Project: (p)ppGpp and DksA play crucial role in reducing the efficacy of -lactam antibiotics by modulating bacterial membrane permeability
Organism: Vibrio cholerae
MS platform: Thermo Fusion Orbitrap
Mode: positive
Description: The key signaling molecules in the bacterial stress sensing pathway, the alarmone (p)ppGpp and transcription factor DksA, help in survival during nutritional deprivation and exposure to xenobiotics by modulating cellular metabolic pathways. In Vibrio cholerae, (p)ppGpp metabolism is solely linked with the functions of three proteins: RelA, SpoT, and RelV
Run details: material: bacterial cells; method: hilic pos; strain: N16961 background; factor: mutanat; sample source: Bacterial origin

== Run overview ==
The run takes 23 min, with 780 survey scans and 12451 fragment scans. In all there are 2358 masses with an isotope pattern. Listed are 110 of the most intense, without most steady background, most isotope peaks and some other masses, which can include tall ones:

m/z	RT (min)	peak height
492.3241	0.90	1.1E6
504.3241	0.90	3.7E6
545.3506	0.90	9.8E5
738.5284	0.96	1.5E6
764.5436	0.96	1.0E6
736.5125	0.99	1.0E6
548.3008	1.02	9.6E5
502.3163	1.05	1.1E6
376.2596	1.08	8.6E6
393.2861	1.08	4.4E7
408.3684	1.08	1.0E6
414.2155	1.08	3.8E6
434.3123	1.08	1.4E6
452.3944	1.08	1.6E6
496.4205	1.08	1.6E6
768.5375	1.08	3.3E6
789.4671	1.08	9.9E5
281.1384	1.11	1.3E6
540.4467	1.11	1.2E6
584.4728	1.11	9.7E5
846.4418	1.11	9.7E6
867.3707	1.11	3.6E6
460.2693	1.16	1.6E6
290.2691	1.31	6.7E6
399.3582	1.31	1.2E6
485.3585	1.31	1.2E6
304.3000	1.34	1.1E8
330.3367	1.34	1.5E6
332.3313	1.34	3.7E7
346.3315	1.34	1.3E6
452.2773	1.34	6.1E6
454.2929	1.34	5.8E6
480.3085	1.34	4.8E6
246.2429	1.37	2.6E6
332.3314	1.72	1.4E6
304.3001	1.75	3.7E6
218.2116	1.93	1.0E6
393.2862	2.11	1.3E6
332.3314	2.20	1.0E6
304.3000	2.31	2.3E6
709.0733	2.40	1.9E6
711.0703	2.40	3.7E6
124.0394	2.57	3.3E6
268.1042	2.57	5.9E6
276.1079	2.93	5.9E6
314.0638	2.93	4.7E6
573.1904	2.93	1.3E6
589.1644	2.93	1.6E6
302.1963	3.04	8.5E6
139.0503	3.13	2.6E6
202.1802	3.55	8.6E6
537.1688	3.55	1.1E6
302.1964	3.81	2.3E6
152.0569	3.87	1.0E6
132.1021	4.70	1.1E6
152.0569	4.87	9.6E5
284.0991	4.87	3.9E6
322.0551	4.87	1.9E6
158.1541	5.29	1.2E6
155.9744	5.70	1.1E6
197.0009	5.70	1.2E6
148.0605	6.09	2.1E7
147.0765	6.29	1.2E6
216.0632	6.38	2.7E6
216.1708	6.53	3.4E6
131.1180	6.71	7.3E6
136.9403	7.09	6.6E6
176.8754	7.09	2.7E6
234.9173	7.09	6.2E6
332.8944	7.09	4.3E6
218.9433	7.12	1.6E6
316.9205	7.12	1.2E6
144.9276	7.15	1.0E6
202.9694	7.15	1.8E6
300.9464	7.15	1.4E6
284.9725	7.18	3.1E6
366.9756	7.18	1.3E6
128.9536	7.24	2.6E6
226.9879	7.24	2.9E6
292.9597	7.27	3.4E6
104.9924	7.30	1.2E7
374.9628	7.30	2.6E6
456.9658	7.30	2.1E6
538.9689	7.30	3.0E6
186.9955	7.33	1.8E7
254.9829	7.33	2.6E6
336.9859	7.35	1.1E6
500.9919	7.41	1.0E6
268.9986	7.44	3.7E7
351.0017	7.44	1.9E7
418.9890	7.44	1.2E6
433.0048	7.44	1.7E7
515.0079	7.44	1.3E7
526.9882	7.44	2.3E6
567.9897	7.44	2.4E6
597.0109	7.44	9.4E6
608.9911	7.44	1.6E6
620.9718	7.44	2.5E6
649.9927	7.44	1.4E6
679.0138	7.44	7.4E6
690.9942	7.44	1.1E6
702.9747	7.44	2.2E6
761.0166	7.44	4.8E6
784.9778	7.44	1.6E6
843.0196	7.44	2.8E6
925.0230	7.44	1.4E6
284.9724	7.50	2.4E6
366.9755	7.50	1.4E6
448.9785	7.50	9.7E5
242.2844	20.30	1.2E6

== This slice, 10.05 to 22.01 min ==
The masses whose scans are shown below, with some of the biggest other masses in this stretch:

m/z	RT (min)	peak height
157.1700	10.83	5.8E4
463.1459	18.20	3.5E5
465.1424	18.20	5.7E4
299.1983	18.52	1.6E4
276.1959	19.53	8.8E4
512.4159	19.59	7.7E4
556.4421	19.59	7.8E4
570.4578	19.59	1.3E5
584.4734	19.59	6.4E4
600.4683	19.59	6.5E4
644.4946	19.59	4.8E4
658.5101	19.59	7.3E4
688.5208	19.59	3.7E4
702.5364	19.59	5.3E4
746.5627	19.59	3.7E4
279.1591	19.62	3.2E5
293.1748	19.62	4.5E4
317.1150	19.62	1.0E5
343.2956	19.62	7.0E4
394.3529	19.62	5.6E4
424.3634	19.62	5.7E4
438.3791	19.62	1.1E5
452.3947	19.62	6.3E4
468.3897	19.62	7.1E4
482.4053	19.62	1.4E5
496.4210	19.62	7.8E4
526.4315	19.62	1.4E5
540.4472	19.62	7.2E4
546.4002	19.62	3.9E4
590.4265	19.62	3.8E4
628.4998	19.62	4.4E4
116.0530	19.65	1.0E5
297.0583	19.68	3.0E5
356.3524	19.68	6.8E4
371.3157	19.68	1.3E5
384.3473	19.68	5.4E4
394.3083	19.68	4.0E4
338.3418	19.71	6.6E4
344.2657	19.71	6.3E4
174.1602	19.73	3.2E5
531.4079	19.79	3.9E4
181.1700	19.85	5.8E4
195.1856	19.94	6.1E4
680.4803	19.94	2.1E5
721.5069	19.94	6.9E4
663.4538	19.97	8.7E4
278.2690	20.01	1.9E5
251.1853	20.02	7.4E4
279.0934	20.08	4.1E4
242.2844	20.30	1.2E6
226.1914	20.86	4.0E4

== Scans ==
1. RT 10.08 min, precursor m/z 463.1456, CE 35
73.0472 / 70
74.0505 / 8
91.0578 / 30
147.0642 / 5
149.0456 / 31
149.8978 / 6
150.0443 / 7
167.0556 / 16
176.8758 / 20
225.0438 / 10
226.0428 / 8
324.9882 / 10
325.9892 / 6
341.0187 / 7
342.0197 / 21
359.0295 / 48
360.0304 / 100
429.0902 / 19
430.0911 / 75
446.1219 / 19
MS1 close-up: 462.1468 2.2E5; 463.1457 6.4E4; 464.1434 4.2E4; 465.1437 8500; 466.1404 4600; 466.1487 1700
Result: Reads as siloxane background ion.

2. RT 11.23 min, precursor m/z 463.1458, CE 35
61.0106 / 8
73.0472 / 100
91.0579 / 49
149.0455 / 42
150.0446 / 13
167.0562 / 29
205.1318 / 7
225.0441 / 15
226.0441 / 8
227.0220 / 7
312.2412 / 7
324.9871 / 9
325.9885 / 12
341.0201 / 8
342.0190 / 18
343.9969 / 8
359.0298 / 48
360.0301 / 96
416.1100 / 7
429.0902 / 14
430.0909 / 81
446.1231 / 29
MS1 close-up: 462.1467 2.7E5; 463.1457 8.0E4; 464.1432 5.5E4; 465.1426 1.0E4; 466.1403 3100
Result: Reads as siloxane background ion.

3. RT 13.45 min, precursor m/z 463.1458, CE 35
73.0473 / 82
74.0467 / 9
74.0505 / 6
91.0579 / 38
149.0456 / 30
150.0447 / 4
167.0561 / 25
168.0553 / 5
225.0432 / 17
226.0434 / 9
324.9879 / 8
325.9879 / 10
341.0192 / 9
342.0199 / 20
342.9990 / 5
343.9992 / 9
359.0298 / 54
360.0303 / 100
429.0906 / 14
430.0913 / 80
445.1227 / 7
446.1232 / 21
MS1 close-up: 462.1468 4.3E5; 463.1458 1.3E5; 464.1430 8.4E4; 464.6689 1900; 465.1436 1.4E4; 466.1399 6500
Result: Reads as siloxane background ion.

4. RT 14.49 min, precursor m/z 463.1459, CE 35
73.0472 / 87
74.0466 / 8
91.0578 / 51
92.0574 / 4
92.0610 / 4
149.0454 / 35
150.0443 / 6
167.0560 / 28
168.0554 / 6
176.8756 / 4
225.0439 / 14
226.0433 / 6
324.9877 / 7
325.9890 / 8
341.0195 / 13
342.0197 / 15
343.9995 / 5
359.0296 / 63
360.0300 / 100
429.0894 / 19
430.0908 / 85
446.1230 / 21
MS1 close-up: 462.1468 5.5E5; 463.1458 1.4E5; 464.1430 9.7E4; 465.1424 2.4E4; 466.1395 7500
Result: Reads as siloxane background ion.

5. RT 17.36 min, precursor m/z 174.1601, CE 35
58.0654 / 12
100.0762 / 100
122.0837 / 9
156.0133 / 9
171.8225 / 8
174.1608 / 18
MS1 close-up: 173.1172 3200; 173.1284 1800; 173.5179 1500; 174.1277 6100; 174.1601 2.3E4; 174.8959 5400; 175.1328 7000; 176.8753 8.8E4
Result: Assigned ions: 100.0762 C5H10NO+, 58.0654 C3H8N+. C8H20N3O+; most likely C8H19N3O as [M+H]+. No structure assigned. Class: Carboxylic acids and derivatives.
Candidates for C8H19N3O [M+H]+, with the chance of each: 44% N-[3-(3-aminopropylamino)propyl]acetamide, CC(=O)NCCCNCCCN | 5% 4-(3-aminopropylamino)-N-methylbutanamide, CNC(=O)CCCNCCCN | 4% N-[1-(3-aminopropylamino)propan-2-yl]acetamide, CC(=O)NC(C)CNCCCN | 47% something else

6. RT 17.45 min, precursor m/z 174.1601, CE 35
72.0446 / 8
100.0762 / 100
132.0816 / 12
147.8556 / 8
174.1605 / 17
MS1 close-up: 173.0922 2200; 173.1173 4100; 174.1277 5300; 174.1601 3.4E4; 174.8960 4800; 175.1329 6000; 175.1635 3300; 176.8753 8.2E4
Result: Peaks explained: 100.0762 C5H10NO+, 72.0446 C3H6NO+. C8H20N3O+; most likely C8H19N3O as [M+H]+. No structure assigned.
Candidates for C8H19N3O [M+H]+, with the chance of each: 15% N-[3-(3-aminopropylamino)propyl]acetamide, CC(=O)NCCCNCCCN | 3% 1-(3-aminopropyl)-3-butylurea, CCCCNC(=O)NCCCN | 82% something else

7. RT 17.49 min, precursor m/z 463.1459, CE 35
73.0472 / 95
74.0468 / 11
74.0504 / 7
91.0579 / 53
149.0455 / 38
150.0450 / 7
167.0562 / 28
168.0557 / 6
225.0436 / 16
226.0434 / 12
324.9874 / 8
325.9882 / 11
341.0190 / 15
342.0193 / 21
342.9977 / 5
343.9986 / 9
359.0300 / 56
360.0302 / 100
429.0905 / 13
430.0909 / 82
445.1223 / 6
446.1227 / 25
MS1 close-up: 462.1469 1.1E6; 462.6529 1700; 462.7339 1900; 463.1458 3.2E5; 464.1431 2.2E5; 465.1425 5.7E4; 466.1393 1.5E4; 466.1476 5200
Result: Reads as siloxane background ion.

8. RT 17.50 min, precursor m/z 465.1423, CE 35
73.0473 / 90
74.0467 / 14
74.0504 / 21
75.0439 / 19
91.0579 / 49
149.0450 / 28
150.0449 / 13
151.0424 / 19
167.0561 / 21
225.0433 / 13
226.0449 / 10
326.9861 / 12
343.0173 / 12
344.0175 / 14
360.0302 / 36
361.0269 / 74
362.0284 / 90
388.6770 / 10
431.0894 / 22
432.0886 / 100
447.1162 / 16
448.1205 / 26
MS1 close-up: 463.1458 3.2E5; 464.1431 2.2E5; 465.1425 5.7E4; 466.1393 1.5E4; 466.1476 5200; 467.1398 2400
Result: Reads as metal adduct ion.

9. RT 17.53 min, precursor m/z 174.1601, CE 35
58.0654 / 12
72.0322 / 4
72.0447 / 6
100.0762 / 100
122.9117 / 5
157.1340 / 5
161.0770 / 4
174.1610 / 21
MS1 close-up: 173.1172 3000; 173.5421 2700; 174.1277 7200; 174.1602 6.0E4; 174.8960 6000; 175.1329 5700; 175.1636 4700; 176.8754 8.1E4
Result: Peaks explained: 100.0762 C5H10NO+, 72.0447 C3H6NO+, 58.0654 C3H8N+. Tentatively N-[3-(3-aminopropylamino)propyl]acetamide, CC(=O)NCCCNCCCN (C8H19N3O, [M+H]+). Class: Carboxylic acids and derivatives.
Candidates for C8H19N3O [M+H]+, with the chance of each: 51% N-[3-(3-aminopropylamino)propyl]acetamide, CC(=O)NCCCNCCCN | 49% something else

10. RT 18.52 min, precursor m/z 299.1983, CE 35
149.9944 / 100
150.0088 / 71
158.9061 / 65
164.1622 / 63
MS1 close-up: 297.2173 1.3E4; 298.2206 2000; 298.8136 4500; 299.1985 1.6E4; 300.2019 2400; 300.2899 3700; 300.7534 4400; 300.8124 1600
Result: Ion formula C15H32KO3+; adduct and structure open. Another ion of the same compound would help confirm this. Much of the strong signal is not assigned to this ion.

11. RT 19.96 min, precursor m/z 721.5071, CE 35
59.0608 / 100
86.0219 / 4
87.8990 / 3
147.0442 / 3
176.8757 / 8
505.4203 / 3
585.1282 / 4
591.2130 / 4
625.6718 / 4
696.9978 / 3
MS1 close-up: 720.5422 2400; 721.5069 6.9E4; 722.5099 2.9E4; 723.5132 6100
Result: Ion formula C44H70N2O4P+; adduct and structure open. Another ion of the same compound would help confirm this.

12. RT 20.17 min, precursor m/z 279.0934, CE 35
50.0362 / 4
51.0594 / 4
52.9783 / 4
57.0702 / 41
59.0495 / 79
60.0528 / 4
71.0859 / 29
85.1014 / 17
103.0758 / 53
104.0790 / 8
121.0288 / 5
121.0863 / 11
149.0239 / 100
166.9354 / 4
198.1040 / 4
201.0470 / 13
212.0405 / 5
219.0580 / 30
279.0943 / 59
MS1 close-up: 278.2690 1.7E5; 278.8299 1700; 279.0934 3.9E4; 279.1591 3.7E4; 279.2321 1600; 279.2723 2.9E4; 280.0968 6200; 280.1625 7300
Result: Tentative composition C18H16OP+. The spectrum may be mixed.

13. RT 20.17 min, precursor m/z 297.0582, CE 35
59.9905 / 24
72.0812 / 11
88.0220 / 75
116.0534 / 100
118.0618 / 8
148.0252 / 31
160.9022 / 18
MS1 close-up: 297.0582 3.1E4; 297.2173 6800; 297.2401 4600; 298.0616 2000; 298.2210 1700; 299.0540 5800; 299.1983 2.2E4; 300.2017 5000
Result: Assigned ions: 116.0534 C5H10NS+, 88.0220 C3H6NS+, 72.0812 C4H10N+, 59.9905 CH2NS+. Tentative composition C9H17N2O5S2+. Class: Organonitrogen compounds.

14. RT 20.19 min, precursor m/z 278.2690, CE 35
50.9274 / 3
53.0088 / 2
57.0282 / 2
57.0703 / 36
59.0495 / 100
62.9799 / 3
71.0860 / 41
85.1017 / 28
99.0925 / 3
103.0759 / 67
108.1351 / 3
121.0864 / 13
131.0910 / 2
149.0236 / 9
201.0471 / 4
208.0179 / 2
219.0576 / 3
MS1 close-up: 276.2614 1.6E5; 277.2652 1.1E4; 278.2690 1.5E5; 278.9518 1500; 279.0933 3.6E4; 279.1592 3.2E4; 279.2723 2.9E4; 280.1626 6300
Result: Assigned product ions: 103.0759 C5H11O2+, 59.0495 C3H7O+. Tentatively 1-[2-(2-methoxyethoxy)ethoxy]decane, CCCCCCCCCCOCCOCCOC or a related isomer (C15H32O3, [M+NH4]+). Class: Organooxygen compounds.

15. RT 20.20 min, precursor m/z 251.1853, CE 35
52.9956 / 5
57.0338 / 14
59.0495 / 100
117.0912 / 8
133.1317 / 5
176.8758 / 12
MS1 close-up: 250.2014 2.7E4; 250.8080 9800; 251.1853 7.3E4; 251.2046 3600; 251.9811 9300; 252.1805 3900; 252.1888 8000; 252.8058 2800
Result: Fragment formulas: 117.0912 C6H13O2+, 59.0495 C3H7O+, 57.0338 C3H5O+. Tentatively Tetrapropylene glycol, CC(O)COC(C)COC(C)COC(C)CO (C12H26O5, [M+H]+).
Candidates for C12H26O5 [M+H]+, with the chance of each: 53% Tetrapropylene glycol, CC(O)COC(C)COC(C)COC(C)CO | 6% CC(O)COC(C)COCC(C)OCC(C)O | 5% 1-[2-[2-(2-hydroxypropoxy)propoxy]propoxy]propan-2-ol, CC(O)COCC(C)OCC(C)OCC(C)O | 5% CC(O)COCC(C)OC(C)COCC(C)O | 5% 3-[3-[3-(3-hydroxypropoxy)propoxy]propoxy]propan-1-ol, OCCCOCCCOCCCOCCCO | 26% something else

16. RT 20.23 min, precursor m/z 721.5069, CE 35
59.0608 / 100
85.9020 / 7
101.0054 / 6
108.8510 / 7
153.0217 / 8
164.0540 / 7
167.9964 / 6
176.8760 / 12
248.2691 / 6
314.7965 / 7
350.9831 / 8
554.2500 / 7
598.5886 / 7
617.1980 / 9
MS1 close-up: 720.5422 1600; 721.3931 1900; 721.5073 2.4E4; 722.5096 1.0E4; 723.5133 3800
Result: Tentative composition C44H70N2O4P+. Another ion of the same compound would help confirm this.

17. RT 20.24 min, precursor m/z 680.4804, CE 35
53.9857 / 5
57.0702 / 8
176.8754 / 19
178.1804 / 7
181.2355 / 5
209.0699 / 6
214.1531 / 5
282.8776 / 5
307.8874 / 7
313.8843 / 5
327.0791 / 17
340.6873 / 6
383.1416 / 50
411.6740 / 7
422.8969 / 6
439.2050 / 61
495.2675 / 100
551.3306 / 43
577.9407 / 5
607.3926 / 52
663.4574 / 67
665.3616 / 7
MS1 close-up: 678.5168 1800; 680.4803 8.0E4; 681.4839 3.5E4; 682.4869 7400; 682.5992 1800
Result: Mass differences fit NH3 to 663.4574. Fragment formulas: 663.4574 C42H64O4P+, 607.3926 C38H56O4P+, 495.2675 C30H40O4P+, 439.2050 C26H32O4P+. Likely Tris(2,4-di-tert-butylphenyl)phosphate, CC(C)(C)c1ccc(OP(=O)(Oc2ccc(C(C)(C)C)cc2C(C)(C)C)Oc2ccc(C(C)(C)C)cc2C(C)(C)C)c(C(C)(C)C)c1 (C42H63O4P, [M+NH4]+).
Candidates for C42H63O4P [M+NH4]+, with the chance of each: 82% Tris(2,4-di-tert-butylphenyl)phosphate, CC(C)(C)c1ccc(OP(=O)(Oc2ccc(C(C)(C)C)cc2C(C)(C)C)Oc2ccc(C(C)(C)C)cc2C(C)(C)C)c(C(C)(C)C)c1 | 18% something else

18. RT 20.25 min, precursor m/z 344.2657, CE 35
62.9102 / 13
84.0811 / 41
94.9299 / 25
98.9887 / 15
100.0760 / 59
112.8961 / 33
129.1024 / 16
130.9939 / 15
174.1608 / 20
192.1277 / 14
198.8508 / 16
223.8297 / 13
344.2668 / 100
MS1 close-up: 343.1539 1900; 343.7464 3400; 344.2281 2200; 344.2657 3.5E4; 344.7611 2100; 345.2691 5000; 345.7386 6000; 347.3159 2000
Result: No annotation.

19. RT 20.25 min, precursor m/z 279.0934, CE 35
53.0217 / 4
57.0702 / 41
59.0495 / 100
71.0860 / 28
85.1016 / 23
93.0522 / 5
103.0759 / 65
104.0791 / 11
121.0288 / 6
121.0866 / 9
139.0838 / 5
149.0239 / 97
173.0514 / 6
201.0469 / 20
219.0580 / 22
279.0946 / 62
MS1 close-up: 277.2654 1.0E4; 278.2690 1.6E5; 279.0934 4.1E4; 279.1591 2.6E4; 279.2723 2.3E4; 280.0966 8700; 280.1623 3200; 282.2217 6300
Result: Tentative composition C18H16OP+. The spectrum may be mixed.

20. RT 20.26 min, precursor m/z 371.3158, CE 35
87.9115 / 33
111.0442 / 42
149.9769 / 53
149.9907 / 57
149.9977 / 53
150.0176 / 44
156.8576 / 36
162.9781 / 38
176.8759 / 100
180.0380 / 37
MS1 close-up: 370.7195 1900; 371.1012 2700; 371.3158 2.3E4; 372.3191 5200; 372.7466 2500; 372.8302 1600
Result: Tentative composition C22H43O4+. This scan alone may not settle the call. Much of the strong signal is not assigned to this ion.

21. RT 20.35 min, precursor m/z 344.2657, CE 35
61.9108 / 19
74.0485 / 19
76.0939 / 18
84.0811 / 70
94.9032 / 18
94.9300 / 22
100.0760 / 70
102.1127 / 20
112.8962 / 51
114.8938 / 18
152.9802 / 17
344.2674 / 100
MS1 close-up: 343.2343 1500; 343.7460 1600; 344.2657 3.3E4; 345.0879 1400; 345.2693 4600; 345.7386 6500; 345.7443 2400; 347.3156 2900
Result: No confident match or formula.

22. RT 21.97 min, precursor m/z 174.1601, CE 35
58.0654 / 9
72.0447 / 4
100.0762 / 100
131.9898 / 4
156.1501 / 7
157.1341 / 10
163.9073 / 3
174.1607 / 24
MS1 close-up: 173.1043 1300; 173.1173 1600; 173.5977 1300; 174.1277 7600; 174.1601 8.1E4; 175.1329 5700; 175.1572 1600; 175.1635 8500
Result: Mass differences fit NH3 to 157.1341. Assigned product ions: 157.1341 C8H17N2O+, 156.1501 C8H18N3+, 100.0762 C5H10NO+, 58.0654 C3H8N+. Tentatively N-[3-(3-aminopropylamino)propyl]acetamide, CC(=O)NCCCNCCCN (C8H19N3O, [M+H]+).
Candidates for C8H19N3O [M+H]+, with the chance of each: 52% N-[3-(3-aminopropylamino)propyl]acetamide, CC(=O)NCCCNCCCN | 48% something else

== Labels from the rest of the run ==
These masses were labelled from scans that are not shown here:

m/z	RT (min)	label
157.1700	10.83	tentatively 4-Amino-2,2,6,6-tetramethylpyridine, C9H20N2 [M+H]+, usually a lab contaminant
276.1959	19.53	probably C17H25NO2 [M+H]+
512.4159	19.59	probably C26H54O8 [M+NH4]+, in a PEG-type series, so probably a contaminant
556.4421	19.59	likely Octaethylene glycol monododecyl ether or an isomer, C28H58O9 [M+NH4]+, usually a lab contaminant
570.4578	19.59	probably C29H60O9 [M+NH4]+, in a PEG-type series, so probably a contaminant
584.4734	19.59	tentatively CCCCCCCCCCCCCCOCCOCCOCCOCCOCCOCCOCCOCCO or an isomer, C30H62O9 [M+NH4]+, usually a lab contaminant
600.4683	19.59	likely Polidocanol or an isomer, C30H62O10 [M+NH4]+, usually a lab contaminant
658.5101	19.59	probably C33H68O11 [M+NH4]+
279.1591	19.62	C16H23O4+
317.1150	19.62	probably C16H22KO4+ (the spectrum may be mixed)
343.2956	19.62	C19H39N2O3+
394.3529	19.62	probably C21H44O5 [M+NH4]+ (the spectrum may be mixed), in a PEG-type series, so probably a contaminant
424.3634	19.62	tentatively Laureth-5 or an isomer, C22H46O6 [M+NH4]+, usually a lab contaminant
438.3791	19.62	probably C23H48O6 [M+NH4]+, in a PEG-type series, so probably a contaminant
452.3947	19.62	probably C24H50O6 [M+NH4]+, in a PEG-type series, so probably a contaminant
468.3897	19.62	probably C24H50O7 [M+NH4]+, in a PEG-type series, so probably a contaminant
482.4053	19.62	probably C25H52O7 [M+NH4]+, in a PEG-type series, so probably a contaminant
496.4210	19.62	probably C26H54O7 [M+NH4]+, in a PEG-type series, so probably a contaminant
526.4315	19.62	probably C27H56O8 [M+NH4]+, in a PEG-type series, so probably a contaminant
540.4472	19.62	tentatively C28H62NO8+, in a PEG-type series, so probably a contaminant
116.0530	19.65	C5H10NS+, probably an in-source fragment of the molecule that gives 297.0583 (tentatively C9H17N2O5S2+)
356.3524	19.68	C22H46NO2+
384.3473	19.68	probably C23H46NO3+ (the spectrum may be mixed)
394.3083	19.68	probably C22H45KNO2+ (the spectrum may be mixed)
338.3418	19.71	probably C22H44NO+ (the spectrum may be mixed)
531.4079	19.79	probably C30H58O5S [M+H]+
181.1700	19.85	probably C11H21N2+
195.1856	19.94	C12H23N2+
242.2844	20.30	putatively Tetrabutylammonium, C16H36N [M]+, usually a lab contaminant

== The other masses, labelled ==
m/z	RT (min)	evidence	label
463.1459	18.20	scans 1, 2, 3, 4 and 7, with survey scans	probably an isotope peak of 462.1469
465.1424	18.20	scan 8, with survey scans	probably an isotope peak of 462.1469
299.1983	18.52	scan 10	probably C15H32KO3+ (the spectrum may be mixed)
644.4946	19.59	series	likely a PEG-type polymer or detergent, in a series with steps of C2H4O
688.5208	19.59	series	likely a PEG-type polymer or detergent, in a series with steps of C2H4O
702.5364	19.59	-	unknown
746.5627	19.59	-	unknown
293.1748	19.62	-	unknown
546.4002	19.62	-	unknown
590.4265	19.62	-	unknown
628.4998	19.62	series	likely a PEG-type polymer or detergent, in a series with steps of C2H4O
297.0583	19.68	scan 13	tentatively C9H17N2O5S2+
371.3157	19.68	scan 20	tentatively C22H43O4+ (the spectrum may be mixed)
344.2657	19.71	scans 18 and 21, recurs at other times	unknown (perhaps background, or a peak's tail)
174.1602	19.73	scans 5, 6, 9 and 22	tentatively N-[3-(3-aminopropylamino)propyl]acetamide, C8H19N3O [M+H]+
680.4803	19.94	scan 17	likely Tris(2,4-di-tert-butylphenyl)phosphate, C42H63O4P [M+NH4]+, usually a lab contaminant
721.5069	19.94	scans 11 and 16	probably C44H70N2O4P+
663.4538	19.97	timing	probably [M+H]+ of the molecule that gives 680.4803 (likely Tris(2,4-di-tert-butylphenyl)phosphate), usually a lab contaminant
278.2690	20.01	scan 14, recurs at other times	tentatively 1-[2-(2-methoxyethoxy)ethoxy]decane or an isomer, C15H32O3 [M+NH4]+, usually a lab contaminant (perhaps background, or a peak's tail)
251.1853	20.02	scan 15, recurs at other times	tentatively Tetrapropylene glycol, C12H26O5 [M+H]+, usually a lab contaminant (perhaps background, or a peak's tail)
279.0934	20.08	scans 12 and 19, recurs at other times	tentatively C18H16OP+ (the spectrum may be mixed) (perhaps background, or a peak's tail)
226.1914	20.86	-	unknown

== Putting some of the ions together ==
- At 19.94 min, 2 masses probably come from one molecule, likely Tris(2,4-di-tert-butylphenyl)phosphate (C42H63O4P), usually a lab contaminant: 680.4803 [M+NH4]+ and 663.4538 [M+H]+.